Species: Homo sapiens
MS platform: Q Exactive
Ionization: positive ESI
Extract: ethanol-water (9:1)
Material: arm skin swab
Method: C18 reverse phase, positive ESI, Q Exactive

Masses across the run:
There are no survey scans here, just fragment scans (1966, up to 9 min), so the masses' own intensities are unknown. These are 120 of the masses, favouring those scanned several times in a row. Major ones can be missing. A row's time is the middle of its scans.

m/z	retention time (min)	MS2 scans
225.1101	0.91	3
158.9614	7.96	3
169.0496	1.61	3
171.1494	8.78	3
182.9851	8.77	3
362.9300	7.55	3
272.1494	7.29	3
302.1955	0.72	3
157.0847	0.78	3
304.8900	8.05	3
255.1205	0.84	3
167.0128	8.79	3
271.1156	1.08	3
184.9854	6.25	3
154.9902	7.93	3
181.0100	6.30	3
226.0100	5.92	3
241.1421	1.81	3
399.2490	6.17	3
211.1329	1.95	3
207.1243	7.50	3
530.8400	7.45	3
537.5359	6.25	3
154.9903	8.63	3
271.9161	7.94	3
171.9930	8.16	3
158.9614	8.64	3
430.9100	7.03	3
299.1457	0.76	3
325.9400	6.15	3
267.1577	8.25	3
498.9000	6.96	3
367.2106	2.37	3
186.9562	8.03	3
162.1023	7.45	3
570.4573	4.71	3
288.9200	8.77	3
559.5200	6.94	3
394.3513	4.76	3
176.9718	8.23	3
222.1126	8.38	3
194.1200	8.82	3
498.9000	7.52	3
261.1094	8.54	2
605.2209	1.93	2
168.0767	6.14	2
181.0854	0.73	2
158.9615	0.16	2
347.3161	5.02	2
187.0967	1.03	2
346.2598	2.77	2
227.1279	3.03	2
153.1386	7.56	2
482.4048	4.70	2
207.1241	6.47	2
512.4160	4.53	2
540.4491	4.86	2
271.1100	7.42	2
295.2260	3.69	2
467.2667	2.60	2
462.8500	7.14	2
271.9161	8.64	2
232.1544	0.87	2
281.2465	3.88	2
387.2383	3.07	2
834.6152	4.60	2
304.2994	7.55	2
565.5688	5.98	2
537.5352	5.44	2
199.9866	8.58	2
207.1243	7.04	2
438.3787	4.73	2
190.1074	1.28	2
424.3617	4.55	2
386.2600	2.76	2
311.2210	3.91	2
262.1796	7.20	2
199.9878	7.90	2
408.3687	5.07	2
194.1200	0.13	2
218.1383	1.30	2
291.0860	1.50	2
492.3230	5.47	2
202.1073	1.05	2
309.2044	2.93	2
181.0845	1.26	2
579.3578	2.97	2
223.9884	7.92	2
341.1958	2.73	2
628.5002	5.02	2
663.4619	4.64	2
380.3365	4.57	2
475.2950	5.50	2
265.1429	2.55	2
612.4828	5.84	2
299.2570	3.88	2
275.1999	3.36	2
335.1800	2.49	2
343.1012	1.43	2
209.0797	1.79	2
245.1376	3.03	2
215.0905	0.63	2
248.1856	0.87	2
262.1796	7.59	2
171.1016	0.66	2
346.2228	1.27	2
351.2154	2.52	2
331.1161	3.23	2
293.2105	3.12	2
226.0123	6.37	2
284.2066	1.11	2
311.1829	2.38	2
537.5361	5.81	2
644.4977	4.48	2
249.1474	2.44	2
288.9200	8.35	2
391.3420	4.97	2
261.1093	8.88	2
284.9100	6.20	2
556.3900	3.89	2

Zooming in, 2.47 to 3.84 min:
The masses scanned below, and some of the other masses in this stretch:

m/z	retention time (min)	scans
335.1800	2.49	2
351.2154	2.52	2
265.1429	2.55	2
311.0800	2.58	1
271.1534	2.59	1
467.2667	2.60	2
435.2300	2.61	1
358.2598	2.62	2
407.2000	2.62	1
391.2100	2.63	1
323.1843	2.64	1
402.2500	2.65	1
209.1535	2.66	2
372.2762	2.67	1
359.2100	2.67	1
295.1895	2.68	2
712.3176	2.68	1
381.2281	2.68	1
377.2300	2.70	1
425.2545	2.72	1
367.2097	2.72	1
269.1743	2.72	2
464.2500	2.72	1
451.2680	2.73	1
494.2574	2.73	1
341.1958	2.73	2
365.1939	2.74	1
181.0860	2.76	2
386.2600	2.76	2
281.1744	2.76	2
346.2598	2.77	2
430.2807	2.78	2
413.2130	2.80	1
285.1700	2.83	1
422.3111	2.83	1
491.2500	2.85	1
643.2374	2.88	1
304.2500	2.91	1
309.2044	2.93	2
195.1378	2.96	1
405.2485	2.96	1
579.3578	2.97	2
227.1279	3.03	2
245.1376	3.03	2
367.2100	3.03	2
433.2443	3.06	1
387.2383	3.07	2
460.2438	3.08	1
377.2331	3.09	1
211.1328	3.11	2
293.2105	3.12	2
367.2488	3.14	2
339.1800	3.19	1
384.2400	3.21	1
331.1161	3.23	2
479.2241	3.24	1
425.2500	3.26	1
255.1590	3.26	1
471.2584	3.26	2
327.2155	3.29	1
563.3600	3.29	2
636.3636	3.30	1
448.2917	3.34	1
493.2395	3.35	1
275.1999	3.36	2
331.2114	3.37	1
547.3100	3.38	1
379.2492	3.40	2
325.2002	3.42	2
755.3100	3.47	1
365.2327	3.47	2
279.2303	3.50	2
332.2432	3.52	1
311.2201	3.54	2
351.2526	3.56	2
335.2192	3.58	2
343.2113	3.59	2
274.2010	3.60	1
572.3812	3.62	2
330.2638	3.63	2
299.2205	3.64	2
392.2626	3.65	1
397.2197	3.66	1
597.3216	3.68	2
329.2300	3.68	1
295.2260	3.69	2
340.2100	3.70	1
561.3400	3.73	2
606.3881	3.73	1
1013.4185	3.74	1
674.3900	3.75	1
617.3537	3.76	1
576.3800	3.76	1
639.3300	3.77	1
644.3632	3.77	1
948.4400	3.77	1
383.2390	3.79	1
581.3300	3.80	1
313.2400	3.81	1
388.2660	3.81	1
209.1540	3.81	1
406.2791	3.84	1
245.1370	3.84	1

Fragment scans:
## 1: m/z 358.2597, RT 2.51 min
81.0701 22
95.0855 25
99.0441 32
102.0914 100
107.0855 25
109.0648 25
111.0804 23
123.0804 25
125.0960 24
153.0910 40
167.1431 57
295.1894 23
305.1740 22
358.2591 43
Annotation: Ion formula probably C19H36NO5+.
Fragment ions:
  m/z 81.0701 C6H9+
  m/z 95.0855 C7H11+
  m/z 99.0441 C5H7O2+
  m/z 102.0914 C5H12NO+
  m/z 107.0855 C8H11+
  m/z 109.0648 C7H9O+
  m/z 111.0804 C7H11O+
  m/z 125.0960 C8H13O+
  m/z 153.0910 C9H13O2+
  m/z 167.1431 C11H19O+ (C8H17NO4 lost)
  m/z 295.1894 C17H27O4+
  m/z 358.2591 C19H36NO5+ precursor

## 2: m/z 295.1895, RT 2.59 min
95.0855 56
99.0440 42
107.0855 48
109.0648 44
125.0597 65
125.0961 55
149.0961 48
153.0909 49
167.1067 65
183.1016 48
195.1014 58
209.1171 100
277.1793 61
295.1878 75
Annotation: Likely formula C17H26O4 ([M+H]+, ion C17H27O4+).
Fragment ions:
  m/z 95.0855 C7H11+
  m/z 99.0440 C5H7O2+ (C12H20O2 lost)
  m/z 107.0855 C8H11+ (C9H16O4 lost)
  m/z 109.0648 C7H9O+ (C10H18O3 lost)
  m/z 125.0597 C7H9O2+ (C10H18O2 lost)
  m/z 125.0961 C8H13O+ (C9H14O3 lost)
  m/z 149.0961 C10H13O+ (C7H14O3 lost)
  m/z 153.0909 C9H13O2+ (C8H14O2 lost)
  m/z 167.1067 C10H15O2+ (C7H12O2 lost)
  m/z 183.1016 C10H15O3+ (C7H12O lost)
  m/z 195.1014 C11H15O3+ (C6H12O lost)
  m/z 209.1171 C12H17O3+ (C5H10O lost)
  m/z 277.1793 C17H25O3+ (H2O lost)
  m/z 295.1878 C17H27O4+ precursor

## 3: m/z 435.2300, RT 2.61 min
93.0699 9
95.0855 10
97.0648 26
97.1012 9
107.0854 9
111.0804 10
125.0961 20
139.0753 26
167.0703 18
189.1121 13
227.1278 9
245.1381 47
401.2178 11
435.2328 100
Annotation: Ion formula probably C26H36KO3+. Another ion of the same compound would help confirm this.
Fragment ions:
  m/z 93.0699 C7H9+
  m/z 95.0855 C7H11+
  m/z 97.0648 C6H9O+
  m/z 97.1012 C7H13+
  m/z 107.0854 C8H11+
  m/z 111.0804 C7H11O+
  m/z 125.0961 C8H13O+
  m/z 139.0753 C8H11O2+
  m/z 167.0703 C9H11O3+
  m/z 435.2328 C26H36KO3+ precursor

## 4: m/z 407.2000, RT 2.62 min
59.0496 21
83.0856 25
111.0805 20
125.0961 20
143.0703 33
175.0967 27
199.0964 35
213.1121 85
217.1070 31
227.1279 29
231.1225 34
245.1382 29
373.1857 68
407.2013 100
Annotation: Ion formula probably C20H32NaO7+. This scan alone may not settle the call.
Fragment ions:
  m/z 59.0496 C3H7O+
  m/z 83.0856 C6H11+
  m/z 111.0805 C7H11O+
  m/z 125.0961 C8H13O+
  m/z 143.0703 C7H11O3+
  m/z 175.0967 C8H15O4+
  m/z 199.0964 C10H15O4+
  m/z 213.1121 C11H17O4+ (C9H15NaO3 lost)
  m/z 217.1070 C10H17O5+ (C10H15NaO2 lost)
  m/z 227.1279 C12H19O4+ (C8H13NaO3 lost)
  m/z 231.1225 C11H19O5+ (C9H13NaO2 lost)
  m/z 245.1382 C12H21O5+ (C8H11NaO2 lost)
  m/z 407.2013 C20H32NaO7+ precursor

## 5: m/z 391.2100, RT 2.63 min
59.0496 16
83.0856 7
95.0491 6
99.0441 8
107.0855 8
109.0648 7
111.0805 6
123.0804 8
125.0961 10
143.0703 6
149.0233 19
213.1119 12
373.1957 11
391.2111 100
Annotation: Likely formula C22H30O6 ([M+H]+, ion C22H31O6+). This scan alone may not settle the call.
Fragment ions:
  m/z 59.0496 C3H7O+
  m/z 83.0856 C6H11+
  m/z 95.0491 C6H7O+
  m/z 99.0441 C5H7O2+
  m/z 107.0855 C8H11+
  m/z 109.0648 C7H9O+
  m/z 111.0805 C7H11O+
  m/z 125.0961 C8H13O+
  m/z 143.0703 C7H11O3+
  m/z 149.0233 C8H5O3+
  m/z 213.1119 C11H17O4+ (C11H14O2 lost)
  m/z 391.2111 C22H31O6+ precursor

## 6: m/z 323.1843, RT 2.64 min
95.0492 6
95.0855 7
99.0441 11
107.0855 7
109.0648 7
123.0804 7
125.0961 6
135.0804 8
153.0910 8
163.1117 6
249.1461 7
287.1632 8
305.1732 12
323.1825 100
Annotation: Ion formula C18H27O5+; adduct and structure open.
Fragment ions:
  m/z 95.0492 C6H7O+
  m/z 95.0855 C7H11+
  m/z 99.0441 C5H7O2+
  m/z 107.0855 C8H11+
  m/z 109.0648 C7H9O+
  m/z 125.0961 C8H13O+ (C10H14O4 lost)
  m/z 135.0804 C9H11O+ (C9H16O4 lost)
  m/z 153.0910 C9H13O2+ (C9H14O3 lost)
  m/z 163.1117 C11H15O+ (C7H12O4 lost)
  m/z 287.1632 C18H23O3+ (2 H2O lost)
  m/z 305.1732 C18H25O4+ (H2O lost)
  m/z 323.1825 C18H27O5+ precursor

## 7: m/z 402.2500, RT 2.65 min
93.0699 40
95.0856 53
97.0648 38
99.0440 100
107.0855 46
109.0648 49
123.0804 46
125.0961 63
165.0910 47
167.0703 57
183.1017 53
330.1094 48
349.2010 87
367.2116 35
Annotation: Likely formula C20H32O7 ([M+NH4]+, ion C20H36NO7+).
Fragment ions:
  m/z 93.0699 C7H9+
  m/z 95.0856 C7H11+
  m/z 97.0648 C6H9O+
  m/z 99.0440 C5H7O2+
  m/z 107.0855 C8H11+
  m/z 109.0648 C7H9O+
  m/z 125.0961 C8H13O+
  m/z 165.0910 C10H13O2+
  m/z 167.0703 C9H11O3+
  m/z 183.1017 C10H15O3+
  m/z 349.2010 C20H29O5+ (2 H2O + NH3 lost)
  m/z 367.2116 C20H31O6+ (H2O + NH3 lost)

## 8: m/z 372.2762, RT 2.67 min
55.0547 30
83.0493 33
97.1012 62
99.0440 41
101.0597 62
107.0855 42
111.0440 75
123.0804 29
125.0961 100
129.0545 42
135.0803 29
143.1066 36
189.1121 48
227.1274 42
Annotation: Likely formula C20H34O5 ([M+NH4]+, ion C20H38NO5+). This scan alone may not settle the call.
Fragment ions:
  m/z 55.0547 C4H7+
  m/z 83.0493 C5H7O+
  m/z 97.1012 C7H13+
  m/z 99.0440 C5H7O2+
  m/z 101.0597 C5H9O2+
  m/z 107.0855 C8H11+
  m/z 111.0440 C6H7O2+
  m/z 125.0961 C8H13O+
  m/z 129.0545 C6H9O3+
  m/z 135.0803 C9H11O+
  m/z 143.1066 C8H15O2+
  m/z 189.1121 C9H17O4+ (C11H21NO lost)
  m/z 227.1274 C12H19O4+ (C8H19NO lost)

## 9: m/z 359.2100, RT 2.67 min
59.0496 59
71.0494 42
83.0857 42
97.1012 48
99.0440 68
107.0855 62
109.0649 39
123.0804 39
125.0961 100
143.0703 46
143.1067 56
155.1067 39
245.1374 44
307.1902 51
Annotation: Fragments with one fitting formula: 107.0855 C8H11+, 97.1012 C7H13+, 83.0857 C6H11+, 59.0496 C3H7O+.

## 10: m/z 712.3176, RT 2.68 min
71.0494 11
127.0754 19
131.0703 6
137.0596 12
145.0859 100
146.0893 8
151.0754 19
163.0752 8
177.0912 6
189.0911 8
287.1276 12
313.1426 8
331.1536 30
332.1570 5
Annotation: Ion formula probably C34H50NO15+.
Fragment ions:
  m/z 71.0494 C4H7O+
  m/z 127.0754 C7H11O2+
  m/z 131.0703 C6H11O3+
  m/z 137.0596 C8H9O2+
  m/z 145.0859 C7H13O3+
  m/z 151.0754 C9H11O2+
  m/z 163.0752 C10H11O2+
  m/z 177.0912 C11H13O2+
  m/z 189.0911 C12H13O2+
  m/z 287.1276 C17H19O4+
  m/z 313.1426 C19H21O4+
  m/z 331.1536 C19H23O5+

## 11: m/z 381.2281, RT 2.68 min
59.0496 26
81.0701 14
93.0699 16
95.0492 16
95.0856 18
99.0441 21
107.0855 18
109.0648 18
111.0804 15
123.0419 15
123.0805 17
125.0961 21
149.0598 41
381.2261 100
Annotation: Ion formula probably C21H33O6+.
Fragment ions:
  m/z 59.0496 C3H7O+
  m/z 81.0701 C6H9+
  m/z 93.0699 C7H9+
  m/z 95.0492 C6H7O+
  m/z 95.0856 C7H11+
  m/z 99.0441 C5H7O2+
  m/z 107.0855 C8H11+
  m/z 109.0648 C7H9O+
  m/z 111.0804 C7H11O+
  m/z 125.0961 C8H13O+
  m/z 149.0598 C9H9O2+
  m/z 381.2261 C21H33O6+ precursor

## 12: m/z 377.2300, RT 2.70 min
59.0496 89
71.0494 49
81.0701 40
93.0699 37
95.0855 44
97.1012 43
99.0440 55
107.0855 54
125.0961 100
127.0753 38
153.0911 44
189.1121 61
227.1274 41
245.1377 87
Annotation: Comes out with scan 8, and the two masses fit one molecule, C20H34O5, as [M+NH4]+ there and [M+Na]+ here. From this scan alone: Ion formula probably C22H33O5+. Another ion of the same compound would help confirm this.
Fragment ions:
  m/z 59.0496 C3H7O+
  m/z 71.0494 C4H7O+
  m/z 81.0701 C6H9+
  m/z 93.0699 C7H9+
  m/z 95.0855 C7H11+
  m/z 97.1012 C7H13+
  m/z 99.0440 C5H7O2+
  m/z 107.0855 C8H11+
  m/z 125.0961 C8H13O+
  m/z 127.0753 C7H11O2+
  m/z 153.0911 C9H13O2+
  m/z 189.1121 C9H17O4+ (C13H16O lost)
  m/z 227.1274 C12H19O4+ (C10H14O lost)
  m/z 245.1377 C12H21O5+ (C10H12 lost)

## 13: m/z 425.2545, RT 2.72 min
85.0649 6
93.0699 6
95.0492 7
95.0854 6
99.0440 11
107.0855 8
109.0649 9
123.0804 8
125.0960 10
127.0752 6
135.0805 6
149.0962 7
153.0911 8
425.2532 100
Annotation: Ion formula probably C21H38NaO7+. Another ion of the same compound would help confirm this.
Fragment ions:
  m/z 85.0649 C5H9O+
  m/z 93.0699 C7H9+
  m/z 95.0492 C6H7O+
  m/z 95.0854 C7H11+
  m/z 99.0440 C5H7O2+
  m/z 107.0855 C8H11+
  m/z 109.0649 C7H9O+
  m/z 125.0960 C8H13O+
  m/z 127.0752 C7H11O2+
  m/z 135.0805 C9H11O+
  m/z 149.0962 C10H13O+
  m/z 153.0911 C9H13O2+
  m/z 425.2532 C21H38NaO7+ precursor

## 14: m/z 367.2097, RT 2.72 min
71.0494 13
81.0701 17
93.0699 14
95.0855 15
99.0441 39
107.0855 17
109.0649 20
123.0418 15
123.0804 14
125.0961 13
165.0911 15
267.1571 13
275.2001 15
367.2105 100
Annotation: Ion formula probably C20H31O6+.
Fragment ions:
  m/z 71.0494 C4H7O+
  m/z 81.0701 C6H9+
  m/z 93.0699 C7H9+
  m/z 95.0855 C7H11+
  m/z 99.0441 C5H7O2+
  m/z 107.0855 C8H11+
  m/z 109.0649 C7H9O+
  m/z 125.0961 C8H13O+
  m/z 165.0911 C10H13O2+
  m/z 267.1571 C15H23O4+ (C5H8O2 lost)
  m/z 275.2001 C18H27O2+ (C2H4O4 lost)
  m/z 367.2105 C20H31O6+ precursor

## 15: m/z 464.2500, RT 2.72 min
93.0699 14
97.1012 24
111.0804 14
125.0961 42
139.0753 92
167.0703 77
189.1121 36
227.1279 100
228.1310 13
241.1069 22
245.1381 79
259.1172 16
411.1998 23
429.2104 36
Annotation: Ion formula probably C21H38NO10+.
Fragment ions:
  m/z 93.0699 C7H9+
  m/z 97.1012 C7H13+
  m/z 111.0804 C7H11O+
  m/z 125.0961 C8H13O+
  m/z 139.0753 C8H11O2+
  m/z 167.0703 C9H11O3+
  m/z 189.1121 C9H17O4+
  m/z 227.1279 C12H19O4+
  m/z 241.1069 C12H17O5+
  m/z 245.1381 C12H21O5+
  m/z 259.1172 C12H19O6+
  m/z 411.1998 C21H31O8+ (2 H2O + NH3 lost)
  m/z 429.2104 C21H33O9+ (H2O + NH3 lost)

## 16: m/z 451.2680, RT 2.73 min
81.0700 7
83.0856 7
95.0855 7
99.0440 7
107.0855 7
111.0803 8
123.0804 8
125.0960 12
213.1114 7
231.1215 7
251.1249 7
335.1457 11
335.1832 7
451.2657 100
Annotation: Ion formula probably C25H39O7+. This scan alone may not settle the call.
Fragment ions:
  m/z 81.0700 C6H9+
  m/z 83.0856 C6H11+
  m/z 95.0855 C7H11+
  m/z 99.0440 C5H7O2+
  m/z 107.0855 C8H11+
  m/z 111.0803 C7H11O+
  m/z 125.0960 C8H13O+
  m/z 213.1114 C11H17O4+
  m/z 231.1215 C11H19O5+
  m/z 335.1832 C19H27O5+ (C6H12O2 lost)
  m/z 451.2657 C25H39O7+ precursor

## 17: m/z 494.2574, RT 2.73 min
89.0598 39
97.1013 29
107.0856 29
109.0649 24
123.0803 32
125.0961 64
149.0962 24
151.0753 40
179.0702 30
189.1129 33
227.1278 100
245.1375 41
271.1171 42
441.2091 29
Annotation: Likely formula C22H36O11 ([M+NH4]+, ion C22H40NO11+).
Fragment ions:
  m/z 89.0598 C4H9O2+
  m/z 97.1013 C7H13+
  m/z 107.0856 C8H11+
  m/z 109.0649 C7H9O+
  m/z 125.0961 C8H13O+
  m/z 149.0962 C10H13O+
  m/z 151.0753 C9H11O2+
  m/z 179.0702 C10H11O3+
  m/z 189.1129 C9H17O4+
  m/z 227.1278 C12H19O4+
  m/z 245.1375 C12H21O5+
  m/z 271.1171 C13H19O6+
  m/z 441.2091 C22H33O9+ (2 H2O + NH3 lost)

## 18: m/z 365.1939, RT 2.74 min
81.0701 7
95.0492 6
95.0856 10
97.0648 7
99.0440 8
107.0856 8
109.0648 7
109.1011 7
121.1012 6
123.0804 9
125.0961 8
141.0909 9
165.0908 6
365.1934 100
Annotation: Ion formula C20H29O6+; adduct and structure open. This scan alone may not settle the call.
Fragment ions:
  m/z 81.0701 C6H9+
  m/z 95.0492 C6H7O+
  m/z 95.0856 C7H11+
  m/z 97.0648 C6H9O+
  m/z 99.0440 C5H7O2+
  m/z 107.0856 C8H11+
  m/z 109.0648 C7H9O+
  m/z 109.1011 C8H13+
  m/z 121.1012 C9H13+
  m/z 125.0961 C8H13O+
  m/z 141.0909 C8H13O2+
  m/z 165.0908 C10H13O2+
  m/z 365.1934 C20H29O6+ precursor

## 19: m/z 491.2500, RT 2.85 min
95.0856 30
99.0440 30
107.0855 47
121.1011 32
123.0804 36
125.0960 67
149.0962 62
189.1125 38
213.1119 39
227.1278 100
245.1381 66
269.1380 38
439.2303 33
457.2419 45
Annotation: Ion formula probably C24H35N4O7+. This spectrum alone may not be enough to confirm it.
Fragment ions:
  m/z 95.0856 C7H11+
  m/z 99.0440 C5H7O2+
  m/z 107.0855 C8H11+
  m/z 121.1011 C9H13+
  m/z 125.0960 C8H13O+
  m/z 149.0962 C10H13O+

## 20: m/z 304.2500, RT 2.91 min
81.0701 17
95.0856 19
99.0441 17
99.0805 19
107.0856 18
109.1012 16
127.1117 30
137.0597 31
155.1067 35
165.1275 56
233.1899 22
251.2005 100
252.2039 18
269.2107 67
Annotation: Likely formula C16H30O4 ([M+NH4]+, ion C16H34NO4+).
Fragment ions:
  m/z 81.0701 C6H9+
  m/z 95.0856 C7H11+
  m/z 99.0441 C5H7O2+
  m/z 99.0805 C6H11O+
  m/z 107.0856 C8H11+
  m/z 109.1012 C8H13+
  m/z 127.1117 C8H15O+ (C8H19NO3 lost)
  m/z 137.0597 C8H9O2+
  m/z 155.1067 C9H15O2+
  m/z 165.1275 C11H17O+
  m/z 233.1899 C16H25O+
  m/z 251.2005 C16H27O2+ (2 H2O + NH3 lost)
  m/z 269.2107 C16H29O3+ (H2O + NH3 lost)

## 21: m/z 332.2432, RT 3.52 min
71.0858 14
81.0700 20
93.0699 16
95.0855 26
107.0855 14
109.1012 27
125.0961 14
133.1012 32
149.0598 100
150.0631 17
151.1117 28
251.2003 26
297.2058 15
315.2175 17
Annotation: Ion formula probably C17H34NO5+.
Fragment ions:
  m/z 71.0858 C5H11+
  m/z 81.0700 C6H9+
  m/z 93.0699 C7H9+
  m/z 95.0855 C7H11+
  m/z 107.0855 C8H11+
  m/z 109.1012 C8H13+
  m/z 125.0961 C8H13O+
  m/z 133.1012 C10H13+
  m/z 149.0598 C9H9O2+
  m/z 151.1117 C10H15O+
  m/z 251.2003 C16H27O2+
  m/z 297.2058 C17H29O4+ (H2O + NH3 lost)
  m/z 315.2175 C17H31O5+ (NH3 lost)

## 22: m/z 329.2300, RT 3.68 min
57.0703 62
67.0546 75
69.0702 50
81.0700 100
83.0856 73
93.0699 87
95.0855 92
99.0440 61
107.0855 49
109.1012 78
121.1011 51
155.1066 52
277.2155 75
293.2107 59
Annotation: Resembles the [M+H]+ spectrum of FA 18:3;O (m/z 295.2268); the precursor differs by +H2O2. Formula C18H32O5, [M+H]+. The link is tentative.
Fragment ions:
  m/z 57.0703 C4H9+
  m/z 67.0546 C5H7+
  m/z 69.0702 C5H9+
  m/z 81.0700 C6H9+
  m/z 83.0856 C6H11+
  m/z 93.0699 C7H9+
  m/z 95.0855 C7H11+
  m/z 107.0855 C8H11+
  m/z 109.1012 C8H13+
  m/z 121.1011 C9H13+
  m/z 155.1066 C9H15O2+ (C9H18O3 lost)

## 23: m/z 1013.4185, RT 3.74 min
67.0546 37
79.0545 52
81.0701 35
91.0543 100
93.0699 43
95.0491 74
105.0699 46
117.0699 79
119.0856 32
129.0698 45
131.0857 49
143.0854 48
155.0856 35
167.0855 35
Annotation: Fragments with one fitting formula: 155.0856 C12H11+, 143.0854 C11H11+, 131.0857 C10H11+, 129.0698 C10H9+, 119.0856 C9H11+, 117.0699 C9H9+, 105.0699 C8H9+, 93.0699 C7H9+, 91.0543 C7H7+, 81.0701 C6H9+, 79.0545 C6H7+, 67.0546 C5H7+. Commonly read as 91.0543 (benzyl or tropylium), though other structures fit.

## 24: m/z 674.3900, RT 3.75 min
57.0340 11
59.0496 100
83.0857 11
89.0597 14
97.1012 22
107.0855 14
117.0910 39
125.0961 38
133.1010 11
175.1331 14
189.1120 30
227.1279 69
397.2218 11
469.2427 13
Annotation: Ion formula probably C31H53N7NaO8+. This spectrum alone may not be enough to confirm it.
Fragment ions:
  m/z 57.0340 C3H5O+
  m/z 59.0496 C3H7O+
  m/z 83.0857 C6H11+
  m/z 97.1012 C7H13+
  m/z 107.0855 C8H11+
  m/z 117.0910 C6H13O2+
  m/z 125.0961 C8H13O+
  m/z 133.1010 C10H13+
  m/z 175.1331 C9H19O3+

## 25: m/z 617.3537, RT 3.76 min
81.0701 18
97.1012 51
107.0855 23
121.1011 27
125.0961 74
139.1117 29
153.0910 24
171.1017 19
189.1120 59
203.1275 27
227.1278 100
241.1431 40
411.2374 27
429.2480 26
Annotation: Ion formula probably C31H53O12+.
Fragment ions:
  m/z 81.0701 C6H9+
  m/z 97.1012 C7H13+
  m/z 107.0855 C8H11+
  m/z 121.1011 C9H13+
  m/z 125.0961 C8H13O+
  m/z 139.1117 C9H15O+
  m/z 153.0910 C9H13O2+
  m/z 171.1017 C9H15O3+
  m/z 189.1120 C9H17O4+
  m/z 203.1275 C10H19O4+
  m/z 227.1278 C12H19O4+
  m/z 241.1431 C13H21O4+
  m/z 411.2374 C22H35O7+
  m/z 429.2480 C22H37O8+ (C9H16O4 lost)

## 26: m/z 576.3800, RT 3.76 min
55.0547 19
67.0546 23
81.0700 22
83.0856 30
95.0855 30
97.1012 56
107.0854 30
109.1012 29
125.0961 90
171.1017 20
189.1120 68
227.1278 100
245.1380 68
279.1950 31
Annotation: Tentative formulas, best first: C33H55NO5P+, score 0.15. Fragments with one fitting formula: 109.1012 C8H13+, 107.0854 C8H11+, 97.1012 C7H13+, 95.0855 C7H11+, 83.0856 C6H11+, 81.0700 C6H9+, 67.0546 C5H7+, 55.0547 C4H7+.

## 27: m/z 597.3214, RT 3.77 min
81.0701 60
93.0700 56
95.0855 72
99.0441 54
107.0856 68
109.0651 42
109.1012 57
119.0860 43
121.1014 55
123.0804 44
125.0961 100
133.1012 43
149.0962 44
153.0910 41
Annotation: Likely formula C29H50O11 ([M+Na]+, ion C29H50NaO11+). This scan alone may not settle the call.
Fragment ions:
  m/z 81.0701 C6H9+
  m/z 93.0700 C7H9+
  m/z 95.0855 C7H11+
  m/z 99.0441 C5H7O2+
  m/z 107.0856 C8H11+
  m/z 109.0651 C7H9O+
  m/z 109.1012 C8H13+
  m/z 119.0860 C9H11+
  m/z 121.1014 C9H13+
  m/z 125.0961 C8H13O+
  m/z 133.1012 C10H13+
  m/z 149.0962 C10H13O+
  m/z 153.0910 C9H13O2+

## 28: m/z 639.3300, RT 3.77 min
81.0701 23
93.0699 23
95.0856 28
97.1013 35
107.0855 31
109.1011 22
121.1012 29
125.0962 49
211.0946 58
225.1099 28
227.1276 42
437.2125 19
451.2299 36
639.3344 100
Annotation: Ion formula probably C31H52NaO12+.
Fragment ions:
  m/z 81.0701 C6H9+
  m/z 93.0699 C7H9+
  m/z 95.0856 C7H11+
  m/z 97.1013 C7H13+
  m/z 107.0855 C8H11+
  m/z 109.1011 C8H13+
  m/z 121.1012 C9H13+
  m/z 125.0962 C8H13O+
  m/z 211.0946 C9H16NaO4+
  m/z 225.1099 C10H18NaO4+
  m/z 227.1276 C12H19O4+
  m/z 437.2125 C21H34NaO8+
  m/z 639.3344 C31H52NaO12+ precursor

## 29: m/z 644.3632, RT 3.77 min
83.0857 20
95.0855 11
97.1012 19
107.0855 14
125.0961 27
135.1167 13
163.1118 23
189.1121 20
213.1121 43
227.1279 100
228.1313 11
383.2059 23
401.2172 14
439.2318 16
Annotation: Tentative formulas, best first: C32H54NO12+, score 0.17. Fragments with one fitting formula: 135.1167 C10H15+, 107.0855 C8H11+, 97.1012 C7H13+, 95.0855 C7H11+, 83.0857 C6H11+.

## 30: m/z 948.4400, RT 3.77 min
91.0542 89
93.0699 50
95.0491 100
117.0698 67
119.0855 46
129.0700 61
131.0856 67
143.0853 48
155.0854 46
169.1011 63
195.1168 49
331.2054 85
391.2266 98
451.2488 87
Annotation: Fragments with one fitting formula: 169.1011 C13H13+, 155.0854 C12H11+, 143.0853 C11H11+, 131.0856 C10H11+, 129.0700 C10H9+, 119.0855 C9H11+, 117.0698 C9H9+, 93.0699 C7H9+, 91.0542 C7H7+. Commonly read as 91.0542 (benzyl or tropylium), though other structures fit.

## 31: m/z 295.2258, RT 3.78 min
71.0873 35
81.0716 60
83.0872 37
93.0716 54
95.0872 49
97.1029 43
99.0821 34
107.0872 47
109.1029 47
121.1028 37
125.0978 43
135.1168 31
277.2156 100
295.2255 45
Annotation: Ion formula C18H31O3+; adduct and structure open. This scan alone may not settle the call. Some main peaks are unassigned, so the spectrum may be mixed.

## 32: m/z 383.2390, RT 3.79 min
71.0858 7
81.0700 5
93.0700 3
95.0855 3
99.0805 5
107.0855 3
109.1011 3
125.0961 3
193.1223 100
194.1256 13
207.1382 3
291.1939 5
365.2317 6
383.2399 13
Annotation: Likely formula C21H34O6 ([M+H]+, ion C21H35O6+).
Fragment ions:
  m/z 71.0858 C5H11+
  m/z 81.0700 C6H9+
  m/z 99.0805 C6H11O+
  m/z 193.1223 C12H17O2+ (C9H18O4 lost)
  m/z 291.1939 C18H27O3+ (C3H8O3 lost)
  m/z 365.2317 C21H33O5+ (H2O lost)
  m/z 383.2399 C21H35O6+ precursor

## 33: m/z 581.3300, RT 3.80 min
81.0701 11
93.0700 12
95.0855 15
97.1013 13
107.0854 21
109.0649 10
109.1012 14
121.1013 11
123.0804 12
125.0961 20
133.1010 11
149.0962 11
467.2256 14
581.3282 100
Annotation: Ion formula probably C29H50NaO10+.
Fragment ions:
  m/z 81.0701 C6H9+
  m/z 93.0700 C7H9+
  m/z 95.0855 C7H11+
  m/z 97.1013 C7H13+
  m/z 107.0854 C8H11+
  m/z 109.0649 C7H9O+
  m/z 109.1012 C8H13+
  m/z 121.1013 C9H13+
  m/z 125.0961 C8H13O+
  m/z 133.1010 C10H13+
  m/z 149.0962 C10H13O+
  m/z 467.2256 C22H36NaO9+ (C7H14O lost)
  m/z 581.3282 C29H50NaO10+ precursor

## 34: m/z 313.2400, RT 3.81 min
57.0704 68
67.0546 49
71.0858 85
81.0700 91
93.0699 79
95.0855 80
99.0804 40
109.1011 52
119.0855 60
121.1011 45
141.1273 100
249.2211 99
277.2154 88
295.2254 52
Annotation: Fragments with one fitting formula: 121.1011 C9H13+, 109.1011 C8H13+, 95.0855 C7H11+, 93.0699 C7H9+, 81.0700 C6H9+, 71.0858 C5H11+, 67.0546 C5H7+, 57.0704 C4H9+.

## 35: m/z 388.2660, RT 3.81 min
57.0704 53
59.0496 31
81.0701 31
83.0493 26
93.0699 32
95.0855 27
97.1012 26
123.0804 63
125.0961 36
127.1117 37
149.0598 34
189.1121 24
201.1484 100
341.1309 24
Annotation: Likely formula C20H34O6 ([M+NH4]+, ion C20H38NO6+).
Fragment ions:
  m/z 57.0704 C4H9+
  m/z 59.0496 C3H7O+
  m/z 81.0701 C6H9+
  m/z 83.0493 C5H7O+
  m/z 93.0699 C7H9+
  m/z 95.0855 C7H11+
  m/z 97.1012 C7H13+
  m/z 125.0961 C8H13O+
  m/z 127.1117 C8H15O+
  m/z 149.0598 C9H9O2+
  m/z 189.1121 C9H17O4+ (C11H21NO2 lost)
  m/z 201.1484 C11H21O3+ (C9H17NO3 lost)

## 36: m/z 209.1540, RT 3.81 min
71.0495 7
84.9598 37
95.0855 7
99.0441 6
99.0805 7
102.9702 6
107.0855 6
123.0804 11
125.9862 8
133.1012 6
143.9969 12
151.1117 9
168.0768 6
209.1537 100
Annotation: Likely formula C13H20O2 ([M+H]+, ion C13H21O2+).
Ranked candidates for C13H20O2 [M+H]+:
  CC(=O)C=CC12OC1(C)CCCC2(C)C 0.25
  hydroxy-beta-ionone, CC(=O)C=CC1=C(C)CC(O)CC1(C)C 0.09
  none of these 0.66
Fragment ions:
  m/z 71.0495 C4H7O+ (C9H14O lost)
  m/z 95.0855 C7H11+ (C6H10O2 lost)
  m/z 99.0441 C5H7O2+ (C8H14 lost)
  m/z 99.0805 C6H11O+ (C7H10O lost)
  m/z 107.0855 C8H11+ (C5H10O2 lost)
  m/z 133.1012 C10H13+ (C3H8O2 lost)
  m/z 151.1117 C10H15O+ (C3H6O lost)
  m/z 209.1537 C13H21O2+ precursor

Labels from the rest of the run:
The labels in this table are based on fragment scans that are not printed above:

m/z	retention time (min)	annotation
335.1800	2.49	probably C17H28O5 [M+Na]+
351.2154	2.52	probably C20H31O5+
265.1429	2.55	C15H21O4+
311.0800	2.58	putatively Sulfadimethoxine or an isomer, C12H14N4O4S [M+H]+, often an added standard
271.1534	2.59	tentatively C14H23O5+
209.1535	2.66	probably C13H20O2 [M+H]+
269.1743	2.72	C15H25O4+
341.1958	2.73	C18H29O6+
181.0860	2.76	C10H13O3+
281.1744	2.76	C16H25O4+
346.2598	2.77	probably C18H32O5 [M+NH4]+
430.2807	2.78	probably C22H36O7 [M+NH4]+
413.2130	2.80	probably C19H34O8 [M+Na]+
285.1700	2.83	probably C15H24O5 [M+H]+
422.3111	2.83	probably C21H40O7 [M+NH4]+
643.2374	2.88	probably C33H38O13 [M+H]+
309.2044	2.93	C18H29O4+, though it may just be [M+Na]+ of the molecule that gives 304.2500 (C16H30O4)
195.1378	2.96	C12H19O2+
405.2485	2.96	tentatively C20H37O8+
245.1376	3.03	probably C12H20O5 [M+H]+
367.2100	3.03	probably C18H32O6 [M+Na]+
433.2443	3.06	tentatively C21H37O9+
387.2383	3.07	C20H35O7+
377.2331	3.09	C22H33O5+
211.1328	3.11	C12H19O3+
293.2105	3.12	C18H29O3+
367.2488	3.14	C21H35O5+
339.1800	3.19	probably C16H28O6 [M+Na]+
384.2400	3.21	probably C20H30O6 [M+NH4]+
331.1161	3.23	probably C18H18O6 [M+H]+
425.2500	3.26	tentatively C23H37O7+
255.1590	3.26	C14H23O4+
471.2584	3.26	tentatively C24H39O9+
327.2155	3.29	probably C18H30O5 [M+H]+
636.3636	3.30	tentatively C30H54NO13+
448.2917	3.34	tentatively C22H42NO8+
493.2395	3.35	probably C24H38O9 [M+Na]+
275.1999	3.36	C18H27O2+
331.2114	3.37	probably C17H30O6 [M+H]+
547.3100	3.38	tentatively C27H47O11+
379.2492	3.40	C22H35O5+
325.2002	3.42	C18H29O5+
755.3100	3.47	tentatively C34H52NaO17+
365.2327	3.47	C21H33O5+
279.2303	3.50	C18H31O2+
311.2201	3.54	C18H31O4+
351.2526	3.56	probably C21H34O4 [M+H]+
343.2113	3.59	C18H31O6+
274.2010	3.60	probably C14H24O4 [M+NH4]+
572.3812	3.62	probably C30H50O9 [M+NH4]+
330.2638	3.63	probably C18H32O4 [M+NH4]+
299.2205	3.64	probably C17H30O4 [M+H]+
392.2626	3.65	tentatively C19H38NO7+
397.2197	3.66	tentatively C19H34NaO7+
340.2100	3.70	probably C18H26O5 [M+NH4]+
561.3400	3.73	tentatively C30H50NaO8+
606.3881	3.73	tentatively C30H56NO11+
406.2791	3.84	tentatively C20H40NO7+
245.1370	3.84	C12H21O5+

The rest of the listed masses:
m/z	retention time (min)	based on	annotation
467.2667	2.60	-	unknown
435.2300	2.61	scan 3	tentatively C26H36KO3+
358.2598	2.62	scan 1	tentatively C19H36NO5+
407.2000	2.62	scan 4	tentatively C20H32NaO7+
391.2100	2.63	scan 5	probably C22H30O6 [M+H]+
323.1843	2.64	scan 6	C18H27O5+
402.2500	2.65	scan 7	probably C20H32O7 [M+NH4]+
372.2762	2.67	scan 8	probably C20H34O5 [M+NH4]+
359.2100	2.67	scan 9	unknown
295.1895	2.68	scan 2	probably C17H26O4 [M+H]+
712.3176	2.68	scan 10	tentatively C34H50NO15+
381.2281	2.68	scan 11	tentatively C21H33O6+, in a PEG-type series, so probably a contaminant
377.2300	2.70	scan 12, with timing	tentatively C22H33O5+, though it may just be [M+Na]+ of the molecule that gives 372.2762 (C20H34O5)
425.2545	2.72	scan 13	tentatively C21H38NaO7+, in a PEG-type series, so probably a contaminant
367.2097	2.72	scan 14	tentatively C20H31O6+
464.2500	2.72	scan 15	tentatively C21H38NO10+
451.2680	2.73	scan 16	tentatively C25H39O7+
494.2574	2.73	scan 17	probably C22H36O11 [M+NH4]+
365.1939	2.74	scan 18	probably C20H29O6+
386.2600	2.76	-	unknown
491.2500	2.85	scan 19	tentatively C24H35N4O7+
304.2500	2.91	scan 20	probably C16H30O4 [M+NH4]+
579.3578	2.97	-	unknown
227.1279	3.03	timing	probably [M+H-H2O]+ of the molecule that gives 245.1376 (C12H20O5)
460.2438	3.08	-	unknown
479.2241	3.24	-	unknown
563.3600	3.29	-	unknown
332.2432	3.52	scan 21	tentatively C17H34NO5+
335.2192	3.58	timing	probably [M+Na]+ of the molecule that gives 330.2638 (C18H32O4)
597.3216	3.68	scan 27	probably C29H50O11 [M+Na]+
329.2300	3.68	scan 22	probably C18H32O5 [M+H]+
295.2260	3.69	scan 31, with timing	probably [M+H-H2O]+ of the molecule that gives 330.2638 (C18H32O4)
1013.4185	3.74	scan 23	unknown
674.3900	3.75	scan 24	tentatively C31H53N7NaO8+
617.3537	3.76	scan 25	tentatively C31H53O12+
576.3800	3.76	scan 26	unknown
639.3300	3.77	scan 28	tentatively C31H52NaO12+
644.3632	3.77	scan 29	unknown
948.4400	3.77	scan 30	unknown
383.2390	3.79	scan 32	probably C21H34O6 [M+H]+
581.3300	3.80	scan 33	tentatively C29H50NaO10+
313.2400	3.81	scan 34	unknown
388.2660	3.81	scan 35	probably C20H34O6 [M+NH4]+
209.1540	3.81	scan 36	probably C13H20O2 [M+H]+

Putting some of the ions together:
- At 3.03 min, 2 masses probably come from one molecule, C12H20O5: 245.1376 [M+H]+ and 227.1279 [M+H-H2O]+.
- At 3.63 min, 3 masses probably come from one molecule, C18H32O4: 330.2638 [M+NH4]+, 335.2192 [M+Na]+ and 295.2260 [M+H-H2O]+.